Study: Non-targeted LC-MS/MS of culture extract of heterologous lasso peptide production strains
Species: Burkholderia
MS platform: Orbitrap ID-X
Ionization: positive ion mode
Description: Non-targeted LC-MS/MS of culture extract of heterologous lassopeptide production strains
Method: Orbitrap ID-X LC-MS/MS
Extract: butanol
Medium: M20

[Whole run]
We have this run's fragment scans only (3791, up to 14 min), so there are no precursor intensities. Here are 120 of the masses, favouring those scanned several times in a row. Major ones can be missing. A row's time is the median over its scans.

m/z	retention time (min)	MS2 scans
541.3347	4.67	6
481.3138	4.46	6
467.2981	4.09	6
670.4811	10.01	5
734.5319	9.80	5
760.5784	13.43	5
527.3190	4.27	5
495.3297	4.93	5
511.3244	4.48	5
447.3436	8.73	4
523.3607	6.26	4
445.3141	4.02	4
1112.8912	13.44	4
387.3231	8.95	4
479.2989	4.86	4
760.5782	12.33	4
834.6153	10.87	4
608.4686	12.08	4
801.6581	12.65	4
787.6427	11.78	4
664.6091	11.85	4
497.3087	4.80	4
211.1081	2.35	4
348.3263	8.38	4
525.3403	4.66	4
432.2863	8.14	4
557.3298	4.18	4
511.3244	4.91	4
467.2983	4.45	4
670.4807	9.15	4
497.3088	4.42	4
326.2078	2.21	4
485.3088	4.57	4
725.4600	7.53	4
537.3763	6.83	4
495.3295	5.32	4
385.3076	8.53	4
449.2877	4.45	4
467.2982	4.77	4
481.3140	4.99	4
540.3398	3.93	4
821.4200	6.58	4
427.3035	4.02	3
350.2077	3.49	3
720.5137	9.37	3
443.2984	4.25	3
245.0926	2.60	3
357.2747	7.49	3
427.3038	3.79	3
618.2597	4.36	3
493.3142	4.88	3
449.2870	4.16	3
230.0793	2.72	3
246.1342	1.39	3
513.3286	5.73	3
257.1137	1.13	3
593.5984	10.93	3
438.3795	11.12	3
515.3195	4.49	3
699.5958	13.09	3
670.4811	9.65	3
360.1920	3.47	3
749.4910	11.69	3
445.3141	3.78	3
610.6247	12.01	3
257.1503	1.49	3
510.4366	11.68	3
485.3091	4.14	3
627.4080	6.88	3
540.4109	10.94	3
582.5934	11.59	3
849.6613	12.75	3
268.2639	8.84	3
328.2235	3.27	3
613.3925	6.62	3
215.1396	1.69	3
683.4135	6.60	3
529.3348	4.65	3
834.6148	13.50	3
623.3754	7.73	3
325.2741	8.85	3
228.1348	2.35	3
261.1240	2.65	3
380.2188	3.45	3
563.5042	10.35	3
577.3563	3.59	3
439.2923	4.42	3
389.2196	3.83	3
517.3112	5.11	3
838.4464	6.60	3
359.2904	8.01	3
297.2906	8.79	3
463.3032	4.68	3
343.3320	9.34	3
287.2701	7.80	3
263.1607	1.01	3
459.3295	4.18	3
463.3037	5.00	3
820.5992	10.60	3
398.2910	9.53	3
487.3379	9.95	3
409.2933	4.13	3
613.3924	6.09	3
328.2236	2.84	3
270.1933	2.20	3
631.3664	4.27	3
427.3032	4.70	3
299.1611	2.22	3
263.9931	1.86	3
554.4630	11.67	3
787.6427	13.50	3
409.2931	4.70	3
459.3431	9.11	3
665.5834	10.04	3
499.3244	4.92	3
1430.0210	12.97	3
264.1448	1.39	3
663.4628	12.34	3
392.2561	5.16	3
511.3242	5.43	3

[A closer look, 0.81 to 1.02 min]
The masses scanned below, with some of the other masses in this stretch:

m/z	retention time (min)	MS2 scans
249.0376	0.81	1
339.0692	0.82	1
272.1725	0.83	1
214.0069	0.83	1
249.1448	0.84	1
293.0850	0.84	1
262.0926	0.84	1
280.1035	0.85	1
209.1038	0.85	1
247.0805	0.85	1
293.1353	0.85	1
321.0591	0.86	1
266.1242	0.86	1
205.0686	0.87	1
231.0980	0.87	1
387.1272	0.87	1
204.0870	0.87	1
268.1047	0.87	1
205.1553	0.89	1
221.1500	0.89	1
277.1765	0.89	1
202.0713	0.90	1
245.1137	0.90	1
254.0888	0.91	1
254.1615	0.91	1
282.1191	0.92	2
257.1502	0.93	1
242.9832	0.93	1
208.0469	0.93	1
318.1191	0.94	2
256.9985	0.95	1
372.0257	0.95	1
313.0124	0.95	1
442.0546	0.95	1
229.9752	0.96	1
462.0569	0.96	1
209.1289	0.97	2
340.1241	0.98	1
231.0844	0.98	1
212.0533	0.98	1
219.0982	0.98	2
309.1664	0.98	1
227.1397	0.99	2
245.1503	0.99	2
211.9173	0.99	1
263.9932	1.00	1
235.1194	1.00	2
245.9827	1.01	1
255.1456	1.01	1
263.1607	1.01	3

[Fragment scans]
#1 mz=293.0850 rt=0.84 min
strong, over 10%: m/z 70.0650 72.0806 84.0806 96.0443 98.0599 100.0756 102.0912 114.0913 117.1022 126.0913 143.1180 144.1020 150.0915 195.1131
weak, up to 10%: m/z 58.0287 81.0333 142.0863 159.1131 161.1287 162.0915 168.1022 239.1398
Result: Fragments with one fitting formula: 142.0863 C7H12NO2+, 114.0913 C6H12NO+, 102.0912 C5H12NO+, 100.0756 C5H10NO+, 98.0599 C5H8NO+, 96.0443 C5H6NO+, 84.0806 C5H10N+, 81.0333 C5H5O+, 72.0806 C4H10N+, 70.0650 C4H8N+, 58.0287 C2H4NO+. Commonly read as 84.0806 (lysine or pipecolate immonium), 70.0650 (proline immonium), though other structures fit.

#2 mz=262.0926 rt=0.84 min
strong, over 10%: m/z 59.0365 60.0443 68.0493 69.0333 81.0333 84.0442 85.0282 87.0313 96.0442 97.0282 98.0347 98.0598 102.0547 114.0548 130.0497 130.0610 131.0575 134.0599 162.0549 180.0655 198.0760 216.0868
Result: Ion formula C10H16NO7+; adduct and structure open.
Peaks: 216.0868: C9H14NO5+ (CH2O2 lost) | 198.0760: C9H12NO4+ (CH2O2 + H2O lost) | 180.0655: C9H10NO3+ | 162.0549: C9H8NO2+ | 134.0599: C8H8NO+ | 130.0497: C5H8NO3+ (C5H8O4 lost) | 114.0548: C5H8NO2+ (C5H8O5 lost) | 102.0547: C4H8NO2+ (C6H8O5 lost) | 98.0598: C5H8NO+ (C5H8O6 lost) | 97.0282: C5H5O2+ (C5H11NO5 lost) | 96.0442: C5H6NO+ (C5H10O6 lost) | 85.0282: C4H5O2+ (C6H11NO5 lost) | 84.0442: C4H6NO+ (C6H10O6 lost) | 81.0333: C5H5O+ (C5H11NO6 lost) | 69.0333: C4H5O+ (C6H11NO6 lost) | 68.0493: C4H6N+ (C6H10O7 lost) | 60.0443: C2H6NO+
Possible structures for C10H15NO7 [M+H]+ (probability): 7% O=C(O)C1CCC(=O)N1CC1(O)OCC(O)C1O (in silico) | 7% O=C(O)CCC(C(=O)O)N1CC(O)CC1C(=O)O | 3% O=C(O)C1CCC(=O)N1CC1OC(O)C(O)C1O (in silico) | 83% something else

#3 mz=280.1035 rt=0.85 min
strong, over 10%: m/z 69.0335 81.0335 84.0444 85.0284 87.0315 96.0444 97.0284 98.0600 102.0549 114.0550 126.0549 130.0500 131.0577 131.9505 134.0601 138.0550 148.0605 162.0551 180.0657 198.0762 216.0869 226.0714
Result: C10H18NO8+; most likely C10H17NO8 as [M+H]+. No structure assigned. Likely class: Carboxylic acids and derivatives.
Peaks: 226.0714: C10H12NO5+ (3 H2O lost) | 216.0869: C9H14NO5+ (CH2O2 + H2O lost) | 198.0762: C9H12NO4+ | 180.0657: C9H10NO3+ | 162.0551: C9H8NO2+ | 148.0605: C5H10NO4+ (C5H8O4 lost) | 138.0550: C7H8NO2+ | 134.0601: C8H8NO+ | 130.0500: C5H8NO3+ (C5H10O5 lost) | 126.0549: C6H8NO2+ (C4H10O6 lost) | 114.0550: C5H8NO2+ (C5H10O6 lost) | 102.0549: C4H8NO2+ (C6H10O6 lost) | 98.0600: C5H8NO+ (C5H10O7 lost) | 97.0284: C5H5O2+ (C5H13NO6 lost) | 96.0444: C5H6NO+ (C5H12O7 lost) | 85.0284: C4H5O2+ (C6H13NO6 lost) | 84.0444: C4H6NO+ (C6H12O7 lost) | 81.0335: C5H5O+ (C5H13NO7 lost) | 69.0335: C4H5O+
Possible structures for C10H17NO8 [M+H]+ (probability): 7% O=C(O)CCC(NCC1(O)OCC(O)C1O)C(=O)O (in silico) | 4% O=C(O)CCC(NCC(=O)C(O)C(O)CO)C(=O)O (in silico) | 4% NC(CCC(=O)O)C(=O)OCC1OC(O)C(O)C1O | 85% something else

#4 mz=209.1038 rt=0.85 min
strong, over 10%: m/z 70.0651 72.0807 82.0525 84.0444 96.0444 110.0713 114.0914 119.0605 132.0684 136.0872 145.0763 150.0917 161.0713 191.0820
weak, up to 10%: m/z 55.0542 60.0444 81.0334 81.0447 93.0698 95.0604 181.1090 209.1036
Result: Best ion formula, uncertain: C9H13N4O2+. Likely class: Carboxylic acids and derivatives.
Peaks: 209.1036: C9H13N4O2+ (precursor) | 181.1090: C8H13N4O+ (CO lost) | 136.0872: C7H10N3+ (C2H3NO2 lost) | 132.0684: C8H8N2+• | 119.0605: C7H7N2+ (C2H6N2O2 lost) | 114.0914: C6H12NO+ (C3HN3O lost) | 110.0713: C5H8N3+ (C4H5NO2 lost) | 96.0444: C5H6NO+ (C4H7N3O lost) | 95.0604: C5H7N2+ (C4H6N2O2 lost) | 93.0698: C7H9+ (C2H4N4O2 lost) | 84.0444: C4H6NO+ (C5H7N3O lost) | 81.0447: C4H5N2+ (C5H8N2O2 lost) | 81.0334: C5H5O+ (C4H8N4O lost) | 72.0807: C4H10N+ (C5H3N3O2 lost) | 70.0651: C4H8N+ (C5H5N3O2 lost) | 60.0444: C2H6NO+ (C7H7N3O lost) | 55.0542: C4H7+ (C5H6N4O2 lost)

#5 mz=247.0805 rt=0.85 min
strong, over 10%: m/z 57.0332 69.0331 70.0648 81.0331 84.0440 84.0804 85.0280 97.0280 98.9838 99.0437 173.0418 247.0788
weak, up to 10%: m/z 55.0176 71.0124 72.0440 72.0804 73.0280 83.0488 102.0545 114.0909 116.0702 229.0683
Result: Formula candidates: C9H12N4NaO3+, score 0.13. Mass differences fit C6H10O5 to 85.0280. Fragments with one fitting formula: 116.0702 C5H10NO2+, 102.0545 C4H8NO2+, 85.0280 C4H5O2+, 84.0804 C5H10N+, 84.0440 C4H6NO+, 73.0280 C3H5O2+, 72.0804 C4H10N+, 72.0440 C3H6NO+, 71.0124 C3H3O2+, 70.0648 C4H8N+, 57.0332 C3H5O+, 55.0176 C3H3O+. Commonly read as 84.0804 (lysine or pipecolate immonium), 84.0440 (glutamate or glutamine fragment), 70.0648 (proline immonium), though other structures fit.

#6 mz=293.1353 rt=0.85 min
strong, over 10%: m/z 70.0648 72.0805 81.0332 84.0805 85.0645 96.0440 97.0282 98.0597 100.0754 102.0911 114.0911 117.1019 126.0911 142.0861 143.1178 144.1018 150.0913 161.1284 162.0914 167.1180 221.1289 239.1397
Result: Formula candidates: C11H21N2O7+, score 0.72. If right, neutral C11H20N2O7, [M+H]+. Under C11H21N2O7+: peaks explained: 167.1180 C9H15N2O+, 162.0914 C10H12NO+, 161.1284 C7H17N2O2+, 150.0913 C9H12NO+, 144.1018 C7H14NO2+, 143.1178 C7H15N2O+, 142.0861 C7H12NO2+, 126.0911 C7H12NO+, 117.1019 C5H13N2O+, 114.0911 C6H12NO+, 102.0911 C5H12NO+, 100.0754 C5H10NO+, 98.0597 C5H8NO+, 97.0282 C5H5O2+, 96.0440 C5H6NO+, 85.0645 C5H9O+, 84.0805 C5H10N+, 81.0332 C5H5O+, 72.0805 C4H10N+, 70.0648 C4H8N+. Mass differences fit C6H8O6 to 117.1019.

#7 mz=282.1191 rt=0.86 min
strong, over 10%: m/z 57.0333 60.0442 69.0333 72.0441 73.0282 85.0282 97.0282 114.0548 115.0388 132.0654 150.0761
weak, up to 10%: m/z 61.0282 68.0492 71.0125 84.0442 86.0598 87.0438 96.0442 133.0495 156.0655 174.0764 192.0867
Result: Ion formula C10H20NO8+; adduct and structure open. Likely class: Organooxygen compounds.
Peaks: 174.0764: C7H12NO4+ (C3H8O4 lost) | 156.0655: C7H10NO3+ | 150.0761: C5H12NO4+ (C5H8O4 lost) | 133.0495: C5H9O4+ (C5H11NO4 lost) | 132.0654: C5H10NO3+ (C5H10O5 lost) | 115.0388: C5H7O3+ (C5H13NO5 lost) | 114.0548: C5H8NO2+ (C5H12O6 lost) | 97.0282: C5H5O2+ | 96.0442: C5H6NO+ | 86.0598: C4H8NO+ (C6H12O7 lost) | 85.0282: C4H5O2+ (C6H15NO6 lost) | 84.0442: C4H6NO+ (C6H14O7 lost) | 73.0282: C3H5O2+ | 72.0441: C3H6NO+ | 69.0333: C4H5O+ | 68.0492: C4H6N+ | 61.0282: C2H5O2+ | 60.0442: C2H6NO+ | 57.0333: C3H5O+

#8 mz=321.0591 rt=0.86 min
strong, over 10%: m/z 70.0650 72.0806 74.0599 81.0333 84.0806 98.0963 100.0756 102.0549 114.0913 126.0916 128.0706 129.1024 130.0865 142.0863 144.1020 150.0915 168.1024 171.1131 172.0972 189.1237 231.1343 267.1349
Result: Fragments with one fitting formula: 172.0972 C8H14NO3+, 144.1020 C7H14NO2+, 142.0863 C7H12NO2+, 130.0865 C6H12NO2+, 129.1024 C6H13N2O+, 128.0706 C6H10NO2+, 114.0913 C6H12NO+, 102.0549 C4H8NO2+, 100.0756 C5H10NO+, 98.0963 C6H12N+, 84.0806 C5H10N+, 81.0333 C5H5O+, 74.0599 C3H8NO+, 72.0806 C4H10N+, 70.0650 C4H8N+. Commonly read as 84.0806 (lysine or pipecolate immonium), 70.0650 (proline immonium), though other structures fit.

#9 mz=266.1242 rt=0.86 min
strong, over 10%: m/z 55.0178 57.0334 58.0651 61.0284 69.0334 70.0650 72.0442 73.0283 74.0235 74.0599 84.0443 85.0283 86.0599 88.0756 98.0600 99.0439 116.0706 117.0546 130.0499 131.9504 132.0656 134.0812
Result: Best ion formula, uncertain: C10H20NO7+.
Peaks: 134.0812: C5H12NO3+ (C5H8O4 lost) | 132.0656: C5H10NO3+ (C5H10O4 lost) | 130.0499: C5H8NO3+ (C5H12O4 lost) | 117.0546: C5H9O3+ (C5H11NO4 lost) | 116.0706: C5H10NO2+ (C5H10O5 lost) | 99.0439: C5H7O2+ (C5H13NO5 lost) | 98.0600: C5H8NO+ (C5H12O6 lost) | 88.0756: C4H10NO+ (C6H10O6 lost) | 86.0599: C4H8NO+ (C6H12O6 lost) | 85.0283: C4H5O2+ (C6H15NO5 lost) | 84.0443: C4H6NO+ (C6H14O6 lost) | 74.0599: C3H8NO+ (C7H12O6 lost) | 74.0235: C2H4NO2+ (C8H16O5 lost) | 73.0283: C3H5O2+ (C7H15NO5 lost) | 72.0442: C3H6NO+ (C7H14O6 lost) | 70.0650: C4H8N+ (C6H12O7 lost) | 69.0334: C4H5O+ (C6H15NO6 lost) | 61.0284: C2H5O2+ | 58.0651: C3H8N+ | 57.0334: C3H5O+ | 55.0178: C3H3O+
Possible structures for C10H19NO7 [M+H]+ (probability): 10% OC1CNCC(OC2OCC(O)C(O)C2O)C1O | 6% OCC1OC(OCC2NCC(O)C2O)C(O)C1O | 3% 1-[(3-carboxypropyl)amino]-1-deoxy-fructofuranose, O=C(O)CCCNCC1(O)OC(CO)C(O)C1O | 81% something else

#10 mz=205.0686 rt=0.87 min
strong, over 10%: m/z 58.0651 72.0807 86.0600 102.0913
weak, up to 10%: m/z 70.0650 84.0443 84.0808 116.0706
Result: Fragments with one fitting formula: 86.0600 C4H8NO+, 58.0651 C3H8N+.

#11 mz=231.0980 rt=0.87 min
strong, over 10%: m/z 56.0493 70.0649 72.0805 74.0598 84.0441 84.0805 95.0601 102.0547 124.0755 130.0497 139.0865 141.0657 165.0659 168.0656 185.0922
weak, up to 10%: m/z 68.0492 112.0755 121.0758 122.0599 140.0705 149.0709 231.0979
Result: Ion formula C9H15N2O5+; adduct and structure open. Likely class: Carboxylic acids and derivatives.
Peaks: 231.0979: C9H15N2O5+ (precursor) | 185.0922: C8H13N2O3+ (CH2O2 lost) | 168.0656: C8H10NO3+ (CH5NO2 lost) | 165.0659: C8H9N2O2+ | 149.0709: C8H9N2O+ | 141.0657: C6H9N2O2+ (C3H6O3 lost) | 140.0705: C7H10NO2+ (C2H5NO3 lost) | 139.0865: C7H11N2O+ (C2H4O4 lost) | 130.0497: C5H8NO3+ (C4H7NO2 lost) | 124.0755: C7H10NO+ (C2H5NO4 lost) | 122.0599: C7H8NO+ (C2H7NO4 lost) | 121.0758: C7H9N2+ (C2H6O5 lost) | 112.0755: C6H10NO+ (C3H5NO4 lost) | 102.0547: C4H8NO2+ (C5H7NO3 lost) | 95.0601: C5H7N2+ (C4H8O5 lost) | 84.0805: C5H10N+ (C4H5NO5 lost) | 84.0441: C4H6NO+ (C5H9NO4 lost) | 74.0598: C3H8NO+ (C6H7NO4 lost) | 72.0805: C4H10N+ (C5H5NO5 lost) | 70.0649: C4H8N+ (C5H7NO5 lost) | 68.0492: C4H6N+ (C5H9NO5 lost) | 56.0493: C3H6N+ (C6H9NO5 lost)

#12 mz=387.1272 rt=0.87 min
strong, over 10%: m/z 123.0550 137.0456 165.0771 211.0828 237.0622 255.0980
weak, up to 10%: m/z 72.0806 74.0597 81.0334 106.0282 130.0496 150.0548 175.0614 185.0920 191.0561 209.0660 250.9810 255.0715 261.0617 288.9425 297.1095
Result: Formula candidates: C13H19N6O8+, score 0.08. Fragments with one fitting formula: 137.0456 C5H5N4O+, 74.0597 C3H8NO+.

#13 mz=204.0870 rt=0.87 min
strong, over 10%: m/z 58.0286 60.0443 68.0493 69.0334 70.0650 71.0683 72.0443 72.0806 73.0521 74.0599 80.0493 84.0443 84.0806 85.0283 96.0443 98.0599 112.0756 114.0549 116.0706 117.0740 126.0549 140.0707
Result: Ion formula C8H14NO5+; adduct and structure open.
Peaks: 140.0707: C7H10NO2+ (CH2O2 + H2O lost) | 126.0549: C6H8NO2+ (C2H6O3 lost) | 116.0706: C5H10NO2+ (C3H4O3 lost) | 114.0549: C5H8NO2+ (C3H6O3 lost) | 112.0756: C6H10NO+ (C2H4O4 lost) | 98.0599: C5H8NO+ (C3H6O4 lost) | 96.0443: C5H6NO+ (C3H8O4 lost) | 85.0283: C4H5O2+ (C4H9NO3 lost) | 84.0806: C5H10N+ (C3H4O5 lost) | 84.0443: C4H6NO+ (C4H8O4 lost) | 80.0493: C5H6N+ (C3H8O5 lost) | 74.0599: C3H8NO+ (C5H6O4 lost) | 72.0806: C4H10N+ (C4H4O5 lost) | 72.0443: C3H6NO+ (C5H8O4 lost) | 70.0650: C4H8N+ (C4H6O5 lost) | 69.0334: C4H5O+ (C4H9NO4 lost) | 68.0493: C4H6N+ (C4H8O5 lost) | 60.0443: C2H6NO+ (C6H8O4 lost) | 58.0286: C2H4NO+ (C6H10O4 lost)

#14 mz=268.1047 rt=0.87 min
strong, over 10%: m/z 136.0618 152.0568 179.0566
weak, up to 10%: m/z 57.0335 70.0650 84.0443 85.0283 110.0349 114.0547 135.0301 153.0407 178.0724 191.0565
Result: Tentatively Adenosine, Nc1ncnc2c1ncn2C1OC(CO)C(O)C1O (C10H13N5O4, [M+H]+). Likely class: Purine nucleosides.
Peaks: 191.0565: C8H7N4O2+ (C2H7NO2 lost) | 179.0566: C7H7N4O2+ (C3H7NO2 lost) | 153.0407: C5H5N4O2+ (C5H9NO2 lost) | 152.0568: C5H6N5O+ (C5H8O3 lost) | 136.0618: C5H6N5+ (C5H8O4 lost)
Possible structures for C10H13N5O4 [M+H]+ (probability): 64% Adenosine, Nc1ncnc2c1ncn2C1OC(CO)C(O)C1O | 36% something else

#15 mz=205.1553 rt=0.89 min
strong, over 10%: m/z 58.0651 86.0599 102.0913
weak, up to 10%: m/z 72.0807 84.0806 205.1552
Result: C9H21N2O3+; most likely C9H20N2O3 as [M+H]+. No structure assigned.
Peaks: 205.1552: C9H21N2O3+ (precursor) | 102.0913: C5H12NO+ (C4H9NO2 lost) | 86.0599: C4H8NO+ (C5H13NO2 lost) | 72.0807: C4H10N+ (C5H11NO3 lost) | 58.0651: C3H8N+ (C6H13NO3 lost)

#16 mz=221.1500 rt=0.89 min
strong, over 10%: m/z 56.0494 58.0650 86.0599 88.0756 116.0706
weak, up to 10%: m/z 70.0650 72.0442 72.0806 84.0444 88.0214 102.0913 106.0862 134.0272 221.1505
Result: C9H21N2O4+; most likely C9H20N2O4 as [M+H]+. No structure assigned.
Peaks: 221.1505: C9H21N2O4+ (precursor) | 116.0706: C5H10NO2+ (C4H11NO2 lost) | 106.0862: C4H12NO2+ (C5H9NO2 lost) | 102.0913: C5H12NO+ (C4H9NO3 lost) | 88.0756: C4H10NO+ (C5H11NO3 lost) | 86.0599: C4H8NO+ (C5H13NO3 lost) | 72.0806: C4H10N+ (C5H11NO4 lost) | 58.0650: C3H8N+ (C6H13NO4 lost) | 56.0494: C3H6N+ (C6H15NO4 lost)

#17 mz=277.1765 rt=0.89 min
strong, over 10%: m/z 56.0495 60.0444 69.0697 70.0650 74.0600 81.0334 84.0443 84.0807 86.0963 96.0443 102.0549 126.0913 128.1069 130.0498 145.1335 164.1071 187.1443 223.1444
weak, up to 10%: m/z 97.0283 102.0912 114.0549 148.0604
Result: C12H25N2O5+; most likely C12H24N2O5 as [M+H]+. No structure assigned.
Peaks: 223.1444: C12H19N2O2+ (3 H2O lost) | 187.1443: C9H19N2O2+ (C3H6O3 lost) | 164.1071: C10H14NO+ | 148.0604: C5H10NO4+ (C7H15NO lost) | 145.1335: C7H17N2O+ (C5H8O4 lost) | 130.0498: C5H8NO3+ (C7H17NO2 lost) | 128.1069: C7H14NO+ (C5H11NO4 lost) | 126.0913: C7H12NO+ (C5H13NO4 lost) | 114.0549: C5H8NO2+ (C7H17NO3 lost) | 102.0912: C5H12NO+ (C7H13NO4 lost) | 102.0549: C4H8NO2+ (C8H17NO3 lost) | 97.0283: C5H5O2+ | 96.0443: C5H6NO+ | 86.0963: C5H12N+ (C7H13NO5 lost) | 84.0807: C5H10N+ (C7H15NO5 lost) | 84.0443: C4H6NO+ (C8H19NO4 lost) | 81.0334: C5H5O+ | 74.0600: C3H8NO+ | 70.0650: C4H8N+ | 69.0697: C5H9+ | 60.0444: C2H6NO+ | 56.0495: C3H6N+

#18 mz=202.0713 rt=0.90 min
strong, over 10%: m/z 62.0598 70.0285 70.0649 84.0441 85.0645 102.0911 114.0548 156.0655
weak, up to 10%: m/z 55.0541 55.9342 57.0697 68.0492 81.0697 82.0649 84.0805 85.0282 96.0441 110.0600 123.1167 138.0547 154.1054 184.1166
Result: Ion formula C8H12NO5+; adduct and structure open.
Peaks: 156.0655: C7H10NO3+ (CH2O2 lost) | 114.0548: C5H8NO2+ (C3H4O3 lost) | 110.0600: C6H8NO+ (C2H4O4 lost) | 102.0911: C5H12NO+ (C3O4 lost) | 85.0645: C5H9O+ (C3H3NO4 lost) | 85.0282: C4H5O2+ (C4H7NO3 lost) | 84.0805: C5H10N+ (C3H2O5 lost) | 84.0441: C4H6NO+ (C4H6O4 lost) | 82.0649: C5H8N+ (C3H4O5 lost) | 81.0697: C6H9+ (C2H3NO5 lost) | 70.0649: C4H8N+ (C4H4O5 lost) | 70.0285: C3H4NO+ (C5H8O4 lost) | 68.0492: C4H6N+ (C4H6O5 lost) | 62.0598: C2H8NO+ (C6H4O4 lost) | 57.0697: C4H9+ (C4H3NO5 lost) | 55.0541: C4H7+ (C4H5NO5 lost)

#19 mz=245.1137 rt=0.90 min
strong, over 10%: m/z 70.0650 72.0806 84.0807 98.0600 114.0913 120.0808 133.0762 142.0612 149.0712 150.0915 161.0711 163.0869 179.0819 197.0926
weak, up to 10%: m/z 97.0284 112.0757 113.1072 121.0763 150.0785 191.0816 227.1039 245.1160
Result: Best ion formula, uncertain: C10H17N2O5+.
Peaks: 245.1160: C10H17N2O5+ (precursor) | 197.0926: C9H13N2O3+ (CH4O2 lost) | 191.0816: C10H11N2O2+ (3 H2O lost) | 179.0819: C9H11N2O2+ | 163.0869: C9H11N2O+ | 161.0711: C9H9N2O+ | 150.0915: C9H12NO+ (CH5NO4 lost) | 149.0712: C8H9N2O+ | 133.0762: C8H9N2+ | 121.0763: C7H9N2+ (C3H8O5 lost) | 120.0808: C8H10N+ (C2H7NO5 lost) | 114.0913: C6H12NO+ (C4H5NO4 lost) | 113.1072: C6H13N2+ (C4H4O5 lost) | 112.0757: C6H10NO+ (C4H7NO4 lost) | 98.0600: C5H8NO+ (C5H9NO4 lost) | 97.0284: C5H5O2+ (C5H12N2O3 lost) | 84.0807: C5H10N+ (C5H7NO5 lost) | 72.0806: C4H10N+ (C6H7NO5 lost) | 70.0650: C4H8N+ (C6H9NO5 lost)

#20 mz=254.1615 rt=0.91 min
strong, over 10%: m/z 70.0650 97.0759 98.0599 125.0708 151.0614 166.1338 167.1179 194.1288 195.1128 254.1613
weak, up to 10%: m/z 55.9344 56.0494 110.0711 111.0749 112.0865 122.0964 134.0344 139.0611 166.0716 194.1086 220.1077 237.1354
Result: Ion formula C11H20N5O2+; adduct and structure open. Likely class: Carboxylic acids and derivatives.
Peaks: 254.1613: C11H20N5O2+ (precursor) | 195.1128: C10H15N2O2+ (CH5N3 lost) | 194.1288: C10H16N3O+ (CH4N2O lost) | 167.1179: C9H15N2O+ (C2H5N3O lost) | 166.1338: C9H16N3+ (C2H4N2O2 lost) | 151.0614: C6H7N4O+ (C5H13NO lost) | 125.0708: C6H9N2O+ (C5H11N3O lost) | 112.0865: C5H10N3+ (C6H10N2O2 lost) | 110.0711: C5H8N3+ (C6H12N2O2 lost) | 98.0599: C5H8NO+ (C6H12N4O lost) | 97.0759: C5H9N2+ (C6H11N3O2 lost) | 70.0650: C4H8N+ (C7H12N4O2 lost)

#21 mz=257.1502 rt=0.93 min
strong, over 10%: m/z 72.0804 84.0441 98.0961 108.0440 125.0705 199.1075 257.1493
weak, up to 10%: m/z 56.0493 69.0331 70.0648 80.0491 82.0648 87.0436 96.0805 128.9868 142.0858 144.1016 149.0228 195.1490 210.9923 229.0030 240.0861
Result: Best ion formula, uncertain: C12H21N2O4+.
Peaks: 257.1493: C12H21N2O4+ (precursor) | 199.1075: C9H15N2O3+ (C3H6O lost) | 195.1490: C11H19N2O+ (CH2O3 lost) | 144.1016: C7H14NO2+ (C5H7NO2 lost) | 142.0858: C7H12NO2+ (C5H9NO2 lost) | 125.0705: C6H9N2O+ (C6H12O3 lost) | 108.0440: C6H6NO+ (C6H15NO3 lost) | 98.0961: C6H12N+ (C6H9NO4 lost) | 96.0805: C6H10N+ (C6H11NO4 lost) | 87.0436: C4H7O2+ (C8H14N2O2 lost) | 84.0441: C4H6NO+ (C8H15NO3 lost) | 82.0648: C5H8N+ (C7H13NO4 lost) | 80.0491: C5H6N+ (C7H15NO4 lost) | 72.0804: C4H10N+ (C8H11NO4 lost) | 70.0648: C4H8N+ (C8H13NO4 lost) | 69.0331: C4H5O+ (C8H16N2O3 lost) | 56.0493: C3H6N+

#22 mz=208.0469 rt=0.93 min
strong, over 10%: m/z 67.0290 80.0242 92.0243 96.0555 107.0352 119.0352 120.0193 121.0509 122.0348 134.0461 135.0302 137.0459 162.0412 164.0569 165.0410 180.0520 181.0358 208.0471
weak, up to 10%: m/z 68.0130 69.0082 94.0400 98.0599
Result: C7H6N5O3+; most likely C7H5N5O3 as [M+H]+. No structure assigned.
Peaks: 208.0471: C7H6N5O3+ (precursor) | 181.0358: C6H5N4O3+ (HCN lost) | 180.0520: C6H6N5O2+ (CO lost) | 165.0410: C6H5N4O2+ (HNCO lost) | 164.0569: C6H6N5O+ (CO2 lost) | 162.0412: C6H4N5O+ (CH2O2 lost) | 137.0459: C5H5N4O+ (C2HNO2 lost) | 135.0302: C5H3N4O+ (C2H3NO2 lost) | 134.0461: C5H4N5+ (C2H2O3 lost) | 122.0348: C5H4N3O+ (C2H2N2O2 lost) | 121.0509: C5H5N4+ (C2HNO3 lost) | 119.0352: C5H3N4+ (C2H3NO3 lost) | 107.0352: C4H3N4+ (C3H3NO3 lost) | 96.0555: C4H6N3+ (C3N2O3 lost) | 94.0400: C4H4N3+ (C3H2N2O3 lost) | 92.0243: C4H2N3+ (C3H4N2O3 lost) | 80.0242: C3H2N3+ (C4H4N2O3 lost) | 69.0082: C2HN2O+ (C5H5N3O2 lost) | 68.0130: C3H2NO+ (C4H4N4O2 lost) | 67.0290: C3H3N2+ (C4H3N3O3 lost)
Possible structures for C7H5N5O3 [M+H]+ (probability): 23% Pterin-6-carboxylic acid, N=c1nc(O)c2nc(C(=O)O)cnc2[nH]1 | 77% something else

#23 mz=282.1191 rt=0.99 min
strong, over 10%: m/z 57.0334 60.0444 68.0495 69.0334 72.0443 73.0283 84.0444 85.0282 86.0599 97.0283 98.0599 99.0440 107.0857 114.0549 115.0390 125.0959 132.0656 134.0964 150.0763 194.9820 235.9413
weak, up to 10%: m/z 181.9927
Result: Ion formula C10H20NO8+; adduct and structure open.
Peaks: 181.9927: C3H4NO8+ (C7H16 lost) | 150.0763: C5H12NO4+ (C5H8O4 lost) | 134.0964: C9H12N+ | 132.0656: C5H10NO3+ (C5H10O5 lost) | 125.0959: C8H13O+ (C2H7NO7 lost) | 115.0390: C5H7O3+ (C5H13NO5 lost) | 114.0549: C5H8NO2+ (C5H12O6 lost) | 107.0857: C8H11+ | 99.0440: C5H7O2+ (C5H13NO6 lost) | 98.0599: C5H8NO+ (C5H12O7 lost) | 97.0283: C5H5O2+ | 86.0599: C4H8NO+ (C6H12O7 lost) | 85.0282: C4H5O2+ (C6H15NO6 lost) | 84.0444: C4H6NO+ (C6H14O7 lost) | 73.0283: C3H5O2+ | 72.0443: C3H6NO+ | 69.0334: C4H5O+ | 68.0495: C4H6N+ | 60.0444: C2H6NO+ | 57.0334: C3H5O+

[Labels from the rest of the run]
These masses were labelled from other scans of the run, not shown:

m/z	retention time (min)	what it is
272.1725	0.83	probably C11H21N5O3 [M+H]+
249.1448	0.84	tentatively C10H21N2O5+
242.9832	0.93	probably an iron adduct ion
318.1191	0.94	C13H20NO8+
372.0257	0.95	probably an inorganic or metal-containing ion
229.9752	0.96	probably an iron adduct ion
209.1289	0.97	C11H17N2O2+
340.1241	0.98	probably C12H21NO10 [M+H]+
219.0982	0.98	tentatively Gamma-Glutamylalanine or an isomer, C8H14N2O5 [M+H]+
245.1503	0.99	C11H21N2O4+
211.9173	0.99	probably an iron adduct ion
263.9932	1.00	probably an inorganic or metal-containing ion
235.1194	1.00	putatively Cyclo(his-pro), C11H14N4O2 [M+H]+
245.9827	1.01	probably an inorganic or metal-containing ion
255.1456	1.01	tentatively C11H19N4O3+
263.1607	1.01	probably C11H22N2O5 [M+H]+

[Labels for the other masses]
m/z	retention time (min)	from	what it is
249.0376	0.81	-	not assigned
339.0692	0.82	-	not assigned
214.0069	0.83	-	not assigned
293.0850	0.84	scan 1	not assigned
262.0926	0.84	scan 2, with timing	probably [M+H-H2O]+ of the molecule that gives 280.1035 (C10H17NO8)
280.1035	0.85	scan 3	probably C10H17NO8 [M+H]+
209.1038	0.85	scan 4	tentatively C9H13N4O2+
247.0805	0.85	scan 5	not assigned
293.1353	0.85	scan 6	not assigned
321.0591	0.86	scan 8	not assigned
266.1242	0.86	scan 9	tentatively C10H20NO7+
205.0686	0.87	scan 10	not assigned
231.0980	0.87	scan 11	C9H15N2O5+
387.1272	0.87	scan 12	not assigned
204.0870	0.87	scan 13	C8H14NO5+
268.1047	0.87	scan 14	tentatively Adenosine, C10H13N5O4 [M+H]+
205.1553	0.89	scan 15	probably C9H20N2O3 [M+H]+
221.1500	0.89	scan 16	probably C9H20N2O4 [M+H]+
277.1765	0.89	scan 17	probably C12H24N2O5 [M+H]+
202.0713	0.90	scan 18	C8H12NO5+
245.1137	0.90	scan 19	tentatively C10H17N2O5+
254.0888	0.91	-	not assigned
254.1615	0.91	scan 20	C11H20N5O2+
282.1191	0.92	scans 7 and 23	C10H20NO8+
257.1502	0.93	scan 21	tentatively C12H21N2O4+
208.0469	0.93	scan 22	probably C7H5N5O3 [M+H]+
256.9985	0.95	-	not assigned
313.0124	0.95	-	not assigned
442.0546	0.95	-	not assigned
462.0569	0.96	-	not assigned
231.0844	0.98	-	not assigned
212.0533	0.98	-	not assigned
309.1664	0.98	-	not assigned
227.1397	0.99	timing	probably [M+H-2H2O]+ of the molecule that gives 263.1607 (C11H22N2O5)

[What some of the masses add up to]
- At 0.85 min, 2 masses probably come from one molecule, C10H17NO8: 280.1035 [M+H]+ and 262.0926 [M+H-H2O]+.
- At 1.01 min, 2 masses probably come from one molecule, C11H22N2O5: 263.1607 [M+H]+ and 227.1397 [M+H-2H2O]+.